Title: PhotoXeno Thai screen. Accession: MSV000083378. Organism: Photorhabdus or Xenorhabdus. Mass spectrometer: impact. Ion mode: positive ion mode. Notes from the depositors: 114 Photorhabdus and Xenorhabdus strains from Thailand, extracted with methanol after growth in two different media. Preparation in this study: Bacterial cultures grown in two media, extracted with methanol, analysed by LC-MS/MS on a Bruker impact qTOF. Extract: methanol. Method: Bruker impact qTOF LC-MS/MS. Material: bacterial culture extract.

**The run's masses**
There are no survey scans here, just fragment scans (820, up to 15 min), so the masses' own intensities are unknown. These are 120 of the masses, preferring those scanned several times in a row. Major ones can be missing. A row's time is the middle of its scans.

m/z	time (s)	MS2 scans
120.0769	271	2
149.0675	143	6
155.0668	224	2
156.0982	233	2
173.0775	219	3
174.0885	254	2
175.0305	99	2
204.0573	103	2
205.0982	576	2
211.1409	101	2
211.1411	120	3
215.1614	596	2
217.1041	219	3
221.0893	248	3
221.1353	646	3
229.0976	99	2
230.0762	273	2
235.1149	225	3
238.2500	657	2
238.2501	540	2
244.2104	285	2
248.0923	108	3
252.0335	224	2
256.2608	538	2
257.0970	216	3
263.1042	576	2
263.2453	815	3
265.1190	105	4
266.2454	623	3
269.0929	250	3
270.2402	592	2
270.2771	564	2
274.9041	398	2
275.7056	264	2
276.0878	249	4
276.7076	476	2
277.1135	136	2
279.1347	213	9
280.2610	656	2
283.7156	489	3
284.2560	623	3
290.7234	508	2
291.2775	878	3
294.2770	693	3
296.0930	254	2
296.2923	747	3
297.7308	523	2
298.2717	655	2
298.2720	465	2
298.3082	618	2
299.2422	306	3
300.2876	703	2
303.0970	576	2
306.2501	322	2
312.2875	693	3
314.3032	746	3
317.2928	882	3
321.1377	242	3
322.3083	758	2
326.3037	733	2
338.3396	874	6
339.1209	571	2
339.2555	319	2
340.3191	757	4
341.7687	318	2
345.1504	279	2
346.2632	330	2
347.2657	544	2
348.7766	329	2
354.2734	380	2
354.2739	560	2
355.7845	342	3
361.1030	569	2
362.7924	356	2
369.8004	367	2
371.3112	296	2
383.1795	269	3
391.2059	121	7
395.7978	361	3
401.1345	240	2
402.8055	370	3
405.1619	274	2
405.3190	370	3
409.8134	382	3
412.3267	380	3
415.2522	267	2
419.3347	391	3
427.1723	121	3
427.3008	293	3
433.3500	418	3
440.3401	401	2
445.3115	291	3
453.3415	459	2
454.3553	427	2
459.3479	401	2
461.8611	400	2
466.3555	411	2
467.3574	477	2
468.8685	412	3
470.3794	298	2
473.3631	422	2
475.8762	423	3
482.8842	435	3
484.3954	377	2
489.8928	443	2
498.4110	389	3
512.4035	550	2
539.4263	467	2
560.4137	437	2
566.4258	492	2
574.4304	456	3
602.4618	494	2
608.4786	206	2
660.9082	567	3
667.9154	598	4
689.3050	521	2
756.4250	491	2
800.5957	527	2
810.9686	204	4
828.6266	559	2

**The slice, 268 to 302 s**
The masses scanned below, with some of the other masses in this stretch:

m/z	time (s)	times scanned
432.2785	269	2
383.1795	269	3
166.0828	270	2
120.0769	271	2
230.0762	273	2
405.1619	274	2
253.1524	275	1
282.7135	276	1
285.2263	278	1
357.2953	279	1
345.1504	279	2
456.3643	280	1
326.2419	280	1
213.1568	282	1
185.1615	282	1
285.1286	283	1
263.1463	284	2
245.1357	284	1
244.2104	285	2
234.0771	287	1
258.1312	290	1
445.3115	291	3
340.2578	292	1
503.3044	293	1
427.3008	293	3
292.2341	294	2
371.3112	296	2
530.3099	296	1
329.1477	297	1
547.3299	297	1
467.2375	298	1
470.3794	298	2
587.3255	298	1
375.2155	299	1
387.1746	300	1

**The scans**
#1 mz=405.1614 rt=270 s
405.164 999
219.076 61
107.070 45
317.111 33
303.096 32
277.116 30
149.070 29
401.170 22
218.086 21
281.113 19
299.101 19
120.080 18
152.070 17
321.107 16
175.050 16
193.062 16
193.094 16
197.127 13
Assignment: Unknown.

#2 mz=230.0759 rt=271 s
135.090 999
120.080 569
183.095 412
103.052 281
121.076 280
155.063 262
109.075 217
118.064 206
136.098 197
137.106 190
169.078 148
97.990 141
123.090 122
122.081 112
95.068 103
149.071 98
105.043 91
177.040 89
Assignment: Formula candidates: C9H16N3S2+ 0.86. The first would be C9H15N3S2 as [M+H]+. Assuming C9H16N3S2+: fragments: 183.095 C9H15N2S+, 169.078 C8H13N2S+, 155.063 C7H11N2S+, 137.106 C8H13N2+, 135.090 C8H11N2+, 123.090 C7H11N2+, 121.076 C7H9N2+, 120.080 C8H10N+, 118.064 C8H8N+, 109.075 C6H9N2+, 105.043 C6H5N2+, 103.052 C8H7+.

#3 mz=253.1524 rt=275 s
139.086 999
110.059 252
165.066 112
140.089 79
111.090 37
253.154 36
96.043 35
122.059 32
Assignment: Formula candidates: C13H21N2O3+ 0.80. The first would be C13H20N2O3 as [M+H]+. Assuming C13H21N2O3+: assigned product ions: 165.066 C8H9N2O2+, 139.086 C7H11N2O+, 110.059 C6H8NO+.

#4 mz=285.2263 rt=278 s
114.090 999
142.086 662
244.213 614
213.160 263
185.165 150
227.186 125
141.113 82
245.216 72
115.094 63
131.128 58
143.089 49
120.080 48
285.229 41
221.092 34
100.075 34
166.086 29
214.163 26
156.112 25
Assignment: Small ions: 131.128 C5H15N4+. Formula candidates: C14H29N4O2+ 0.13.

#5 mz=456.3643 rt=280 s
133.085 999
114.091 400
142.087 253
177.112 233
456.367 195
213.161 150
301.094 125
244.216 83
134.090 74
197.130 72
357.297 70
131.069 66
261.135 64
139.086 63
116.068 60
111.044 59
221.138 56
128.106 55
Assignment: Formula candidates: C26H50NO5+ 0.67. Assuming C26H50NO5+: fragments: 357.297 C21H41O4+, 213.161 C16H21+, 197.130 C15H17+, 142.087 C7H12NO2+, 131.069 C6H11O3+, 128.106 C7H14NO+, 114.091 C6H12NO+, 111.044 C6H7O2+.

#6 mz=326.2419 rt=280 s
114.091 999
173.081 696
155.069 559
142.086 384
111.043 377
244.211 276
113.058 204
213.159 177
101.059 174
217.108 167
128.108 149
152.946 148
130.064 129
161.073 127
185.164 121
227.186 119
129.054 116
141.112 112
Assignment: Formula candidates: C17H32N3O3+ 0.16; C15H37NO4P+ 0.15.

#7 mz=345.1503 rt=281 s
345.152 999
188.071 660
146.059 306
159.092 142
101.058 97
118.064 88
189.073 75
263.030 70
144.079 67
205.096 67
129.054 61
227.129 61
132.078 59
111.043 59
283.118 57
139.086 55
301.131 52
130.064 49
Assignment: Ion formula probably C14H26NaO8+. This ion alone may not settle the call. Some main peaks are unassigned, so the spectrum may be mixed.

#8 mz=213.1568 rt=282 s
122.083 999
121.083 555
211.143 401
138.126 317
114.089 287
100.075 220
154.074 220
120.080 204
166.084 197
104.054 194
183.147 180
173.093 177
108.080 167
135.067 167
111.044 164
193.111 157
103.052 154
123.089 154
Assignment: Mass differences fit CH2O to 183.147, C2H5NO2 to 138.126.

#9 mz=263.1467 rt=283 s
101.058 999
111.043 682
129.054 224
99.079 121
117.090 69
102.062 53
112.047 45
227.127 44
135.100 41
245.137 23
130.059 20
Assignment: C12H23O6+; most likely C12H22O6 as [M+H]+. No structure assigned. Confidence 0.94.
Peak assignments: 99.079: C6H11O+; 101.058: C5H9O2+; 111.043: C6H7O2+; 117.090: C6H13O2+; 129.054: C6H9O3+; 135.100: C6H15O3+; 227.127: C12H19O4+ loss of 2 H2O
Chance of each structure for C12H22O6 [M+H]+: 6-[2,2-bis(hydroxymethyl)butoxy]-6-oxohexanoic acid, CCC(CO)(CO)COC(=O)CCCCC(=O)O, p=0.13; something else, p=0.87

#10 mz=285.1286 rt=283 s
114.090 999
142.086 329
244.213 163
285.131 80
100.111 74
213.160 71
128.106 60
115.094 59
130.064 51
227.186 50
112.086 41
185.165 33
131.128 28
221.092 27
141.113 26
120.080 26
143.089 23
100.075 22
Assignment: Elutes with scan 9, and the two masses fit one molecule, C12H22O6, as [M+H]+ there and [M+Na]+ here. So this ion is probably C12H22NaO6+.

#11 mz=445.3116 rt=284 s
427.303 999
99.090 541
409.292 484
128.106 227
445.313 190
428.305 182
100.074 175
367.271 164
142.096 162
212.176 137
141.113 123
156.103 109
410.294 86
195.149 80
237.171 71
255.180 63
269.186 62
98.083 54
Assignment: Ion formula C20H41N6O5+; adduct and structure open. This ion alone may not settle the call. Confidence 0.96.
Peak assignments: 99.090: C5H11N2+; 100.074: C5H10NO+; 128.106: C7H14NO+; 141.113: C6H13N4+; 142.096: C6H12N3O+; 156.103: C8H14NO2+; 195.149: C11H19N2O+; 237.171: C12H21N4O+; 255.180: C12H23N4O2+; 367.271: C19H35N4O3+ loss of CH6N2O2; 409.292: C20H37N6O3+ loss of 2 H2O; 427.303: C20H39N6O4+ loss of H2O; 445.313: precursor

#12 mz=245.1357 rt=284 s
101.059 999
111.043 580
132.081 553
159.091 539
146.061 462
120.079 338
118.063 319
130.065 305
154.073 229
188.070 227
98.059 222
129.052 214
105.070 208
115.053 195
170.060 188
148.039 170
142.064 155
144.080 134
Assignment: Mass differences fit C3H9NO2 to 154.073. Formula candidates: C13H17N4O+ 0.10.

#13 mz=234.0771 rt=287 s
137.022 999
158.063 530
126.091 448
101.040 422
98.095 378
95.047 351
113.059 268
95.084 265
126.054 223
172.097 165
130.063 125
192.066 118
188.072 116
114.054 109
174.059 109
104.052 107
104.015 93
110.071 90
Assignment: C9H16NO4S+ fits the precursor's mass; [M+H]+ of C9H15NO4S. Structure not assigned.
Peak assignments: 95.047: C6H7O+; 95.084: C7H11+; 98.095: C6H12N+; 101.040: C5H9S+; 104.015: C3H6NOS+; 104.052: C4H10NS+; 113.059: C6H9O2+; 114.054: C5H8NO2+; 126.054: C6H8NO2+; 126.091: C7H12NO+; 130.063: C9H8N+; 137.022: C7H5O3+; 158.063: C7H12NOS+ loss of C2H4O3; 172.097: C8H14NO3+ loss of CH2OS; 174.059: C7H12NO2S+ loss of C2H4O2; 188.072: C8H14NO2S+ loss of CH2O2; 192.066: C7H14NO3S+ loss of C2H2O

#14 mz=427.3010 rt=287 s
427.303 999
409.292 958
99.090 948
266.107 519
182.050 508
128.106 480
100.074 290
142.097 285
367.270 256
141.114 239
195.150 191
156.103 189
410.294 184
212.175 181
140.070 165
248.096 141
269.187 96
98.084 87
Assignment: C20H39N6O4+; most likely C20H38N6O4 as [M+H]+. No structure assigned. Confidence 1.00. Likely class: Carboxylic acids and derivatives.
Peak assignments: 99.090: C5H11N2+; 100.074: C5H10NO+; 128.106: C7H14NO+; 140.070: C7H10NO2+; 141.114: C6H13N4+; 142.097: C6H12N3O+; 195.150: C11H19N2O+; 212.175: C11H22N3O+; 367.270: C19H35N4O3+ loss of CH4N2O; 409.292: C20H37N6O3+ loss of H2O; 427.303: precursor

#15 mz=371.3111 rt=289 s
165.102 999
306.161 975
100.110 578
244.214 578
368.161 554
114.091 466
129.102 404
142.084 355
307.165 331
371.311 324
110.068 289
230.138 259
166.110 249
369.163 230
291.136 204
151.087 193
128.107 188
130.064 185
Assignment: Small ions: 100.110 C6H14N+.

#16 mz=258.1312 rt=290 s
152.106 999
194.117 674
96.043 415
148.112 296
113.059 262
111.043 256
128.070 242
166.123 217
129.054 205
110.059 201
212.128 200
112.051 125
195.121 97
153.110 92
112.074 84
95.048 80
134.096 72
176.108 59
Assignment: C12H20NO5+; most likely C12H19NO5 as [M+H]+. No structure assigned. Confidence 0.73.
Peak assignments: 95.048: C6H7O+; 96.043: C5H6NO+; 110.059: C6H8NO+; 111.043: C6H7O2+; 112.074: C6H10NO+; 113.059: C6H9O2+; 128.070: C6H10NO2+; 129.054: C6H9O3+; 134.096: C9H12N+; 148.112: C10H14N+; 152.106: C9H14NO+; 166.123: C10H16NO+ loss of C2H4O4; 176.108: C11H14NO+; 194.117: C11H16NO2+ loss of CH2O2 + H2O; 212.128: C11H18NO3+ loss of CH2O2

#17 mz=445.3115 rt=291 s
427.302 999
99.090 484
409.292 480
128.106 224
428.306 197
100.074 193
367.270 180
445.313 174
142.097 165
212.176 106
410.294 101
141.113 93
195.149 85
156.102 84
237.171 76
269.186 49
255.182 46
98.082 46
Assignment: Ion formula C20H41N6O5+; adduct and structure open. This ion alone may not settle the call. Confidence 0.93.
Peak assignments: 99.090: C5H11N2+; 100.074: C5H10NO+; 128.106: C7H14NO+; 141.113: C6H13N4+; 142.097: C6H12N3O+; 156.102: C8H14NO2+; 195.149: C11H19N2O+; 212.176: C11H22N3O+; 367.270: C19H35N4O3+ loss of CH6N2O2; 409.292: C20H37N6O3+ loss of 2 H2O; 427.302: C20H39N6O4+ loss of H2O; 445.313: precursor

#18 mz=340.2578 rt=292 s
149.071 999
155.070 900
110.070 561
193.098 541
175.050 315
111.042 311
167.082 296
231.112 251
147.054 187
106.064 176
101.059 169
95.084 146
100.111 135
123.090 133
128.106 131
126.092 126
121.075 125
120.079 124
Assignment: Small ions: 100.111 C6H14N+. Formula candidates: C18H34N3O3+ 0.25.

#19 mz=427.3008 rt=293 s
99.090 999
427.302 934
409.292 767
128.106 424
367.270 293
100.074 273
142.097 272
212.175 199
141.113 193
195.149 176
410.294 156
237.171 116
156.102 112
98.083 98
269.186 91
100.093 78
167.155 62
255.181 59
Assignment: Formula C20H38N6O4, ion [M+H]+. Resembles leupeptin (N(C(=O)C(CC(C)C)NC(C)=O)C(CC(C)C)C(=O)NC(C=O)CCCN=C(N)N) but not peak for peak; possibly an isomer. Class: Organic acids and derivatives / Carboxylic acids and derivatives.
Peak assignments: 99.090: C5H11N2+; 100.074: C5H10NO+; 128.106: C7H14NO+; 141.113: C6H13N4+; 142.097: C6H12N3O+; 156.102: C8H14NO2+; 167.155: C10H19N2+; 195.149: C11H19N2O+; 212.175: C11H22N3O+; 237.171: C12H21N4O+; 367.270: C19H35N4O3+ loss of CH4N2O; 409.292: C20H37N6O3+ loss of H2O; 427.302: precursor

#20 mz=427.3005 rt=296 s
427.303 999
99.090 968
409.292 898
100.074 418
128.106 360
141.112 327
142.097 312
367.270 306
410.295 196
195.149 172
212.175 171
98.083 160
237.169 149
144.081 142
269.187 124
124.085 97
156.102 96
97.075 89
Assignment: [M+H]+ of C20H38N6O4; probably leupeptin, CC(=O)NC(CC(C)C)C(=O)NC(CC(C)C)C(=O)NC(C=O)CCCNC(=N)N or a near isomer. Confidence 0.79. Likely class: Carboxylic acids and derivatives.
Peak assignments: 97.075: C5H9N2+; 99.090: C5H11N2+; 100.074: C5H10NO+; 124.085: C6H10N3+; 128.106: C7H14NO+; 141.112: C6H13N4+; 142.097: C6H12N3O+; 144.081: C10H10N+; 156.102: C8H14NO2+; 195.149: C11H19N2O+; 212.175: C11H22N3O+; 237.169: C12H21N4O+; 367.270: C19H35N4O3+ loss of CH4N2O; 409.292: C20H37N6O3+ loss of H2O; 427.303: precursor
Chance of each structure for C20H38N6O4 [M+H]+: leupeptin, CC(=O)NC(CC(C)C)C(=O)NC(CC(C)C)C(=O)NC(C=O)CCCNC(=N)N, p=0.24; Acetyl-leucyl-isoleucyl-argininal, CCC(C)C(NC(=O)C(CC(C)C)NC(C)=O)C(=O)NC(C=O)CCCNC(=N)N, p=0.03; something else, p=0.73

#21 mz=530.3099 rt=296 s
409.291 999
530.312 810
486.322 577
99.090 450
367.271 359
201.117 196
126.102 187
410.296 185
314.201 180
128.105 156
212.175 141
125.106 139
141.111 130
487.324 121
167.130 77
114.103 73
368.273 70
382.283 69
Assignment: Mass differences fit CO2 to 486.322. Small ions: 99.090 C5H11N2+.

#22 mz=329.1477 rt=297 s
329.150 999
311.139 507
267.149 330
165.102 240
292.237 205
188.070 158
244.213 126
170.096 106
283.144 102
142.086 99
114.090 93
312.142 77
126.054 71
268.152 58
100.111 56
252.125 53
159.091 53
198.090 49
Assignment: C18H21N2O4+; most likely C18H20N2O4 as [M+H]+. No structure assigned. Confidence 0.84.
Peak assignments: 100.111: C6H14N+; 114.090: C6H12NO+; 126.054: C6H8NO2+; 142.086: C7H12NO2+; 159.091: C10H11N2+; 165.102: C9H13N2O+; 170.096: C12H12N+; 188.070: C11H10NO2+; 198.090: C13H12NO+; 267.149: C17H19N2O+ loss of CH2O3; 283.144: C17H19N2O2+ loss of CH2O2; 311.139: C18H19N2O3+ loss of H2O; 329.150: precursor

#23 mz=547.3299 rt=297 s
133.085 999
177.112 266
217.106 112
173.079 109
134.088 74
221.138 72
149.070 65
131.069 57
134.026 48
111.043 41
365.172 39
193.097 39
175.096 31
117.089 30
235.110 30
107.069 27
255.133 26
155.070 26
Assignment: [M+H]+ of C24H50O13, probably dodecaethylene glycol, OCCOCCOCCOCCOCCOCCOCCOCCOCCOCCOCCOCCO. Confidence 0.83. Likely class: Organooxygen compounds.
Peak assignments: 111.043: C6H7O2+; 131.069: C6H11O3+; 133.085: C6H13O3+; 173.079: C8H13O4+; 177.112: C8H17O4+; 217.106: C10H17O5+; 221.138: C10H21O5+
Chance of each structure for C24H50O13 [M+H]+: dodecaethylene glycol, OCCOCCOCCOCCOCCOCCOCCOCCOCCOCCOCCOCCO, p=0.83; something else, p=0.17

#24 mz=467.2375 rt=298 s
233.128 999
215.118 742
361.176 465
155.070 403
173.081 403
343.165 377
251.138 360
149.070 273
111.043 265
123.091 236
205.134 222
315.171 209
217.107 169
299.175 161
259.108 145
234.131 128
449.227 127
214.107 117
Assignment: Mass differences fit H2O to 449.227. Formula candidates: C23H35N2O8+ 0.23.

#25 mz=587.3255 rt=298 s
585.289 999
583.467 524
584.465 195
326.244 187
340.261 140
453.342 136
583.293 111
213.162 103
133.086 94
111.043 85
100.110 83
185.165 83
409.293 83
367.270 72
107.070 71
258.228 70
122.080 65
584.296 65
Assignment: Small ions: 122.080 C4H12NO3+, 100.110 C6H14N+.

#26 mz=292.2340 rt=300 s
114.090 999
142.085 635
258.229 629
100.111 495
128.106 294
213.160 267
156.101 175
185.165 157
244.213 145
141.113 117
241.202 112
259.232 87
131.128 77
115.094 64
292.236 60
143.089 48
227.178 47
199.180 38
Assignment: Small ions: 131.128 C5H15N4+, 100.111 C6H14N+.

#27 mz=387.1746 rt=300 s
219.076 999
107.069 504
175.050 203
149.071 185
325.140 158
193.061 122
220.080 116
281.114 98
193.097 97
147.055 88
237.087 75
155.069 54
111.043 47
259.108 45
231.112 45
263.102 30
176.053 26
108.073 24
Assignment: Ion formula C17H27N2O8+; adduct and structure open. Confidence 0.96. Likely class: Benzene and substituted derivatives.
Peak assignments: 107.069: C4H11O3+; 111.043: C6H7O2+; 147.055: C8H7N2O+; 149.071: C8H9N2O+; 155.069: C8H11O3+; 175.050: C9H7N2O2+; 193.061: C9H9N2O3+; 193.097: C10H13N2O2+; 259.108: C14H15N2O3+; 281.114: C13H17N2O5+; 325.140: C15H21N2O6+ loss of C2H6O2

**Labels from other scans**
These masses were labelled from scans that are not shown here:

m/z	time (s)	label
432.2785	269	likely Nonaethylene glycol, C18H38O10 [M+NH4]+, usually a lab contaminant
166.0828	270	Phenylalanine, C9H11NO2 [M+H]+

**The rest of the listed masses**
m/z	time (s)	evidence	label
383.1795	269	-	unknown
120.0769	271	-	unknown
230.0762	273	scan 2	unknown
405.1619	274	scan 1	unknown
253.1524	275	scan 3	unknown
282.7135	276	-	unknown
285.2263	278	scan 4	unknown
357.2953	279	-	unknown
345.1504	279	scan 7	tentatively C14H26NaO8+ (the spectrum may be mixed)
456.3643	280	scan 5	unknown
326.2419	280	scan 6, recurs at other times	unknown (perhaps background, or a peak's tail)
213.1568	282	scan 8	unknown
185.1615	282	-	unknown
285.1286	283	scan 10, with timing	probably [M+Na]+ of the molecule that gives 263.1463 (C12H22O6)
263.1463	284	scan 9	probably C12H22O6 [M+H]+
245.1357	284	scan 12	unknown
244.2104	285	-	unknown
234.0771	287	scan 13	probably C9H15NO4S [M+H]+
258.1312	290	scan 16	probably C12H19NO5 [M+H]+
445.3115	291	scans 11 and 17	probably C20H41N6O5+
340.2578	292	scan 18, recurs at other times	unknown (perhaps background, or a peak's tail)
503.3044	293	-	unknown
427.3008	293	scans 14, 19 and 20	likely leupeptin or an isomer, C20H38N6O4 [M+H]+
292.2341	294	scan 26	unknown
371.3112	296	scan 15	unknown
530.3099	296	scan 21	unknown
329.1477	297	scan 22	probably C18H20N2O4 [M+H]+
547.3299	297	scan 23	likely dodecaethylene glycol, C24H50O13 [M+H]+, usually a lab contaminant
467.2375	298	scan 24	unknown
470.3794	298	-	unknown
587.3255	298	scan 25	unknown
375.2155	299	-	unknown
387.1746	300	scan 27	C17H27N2O8+

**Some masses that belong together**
- At 284 s, 2 masses probably come from one molecule, C12H22O6: 263.1463 [M+H]+ and 285.1286 [M+Na]+.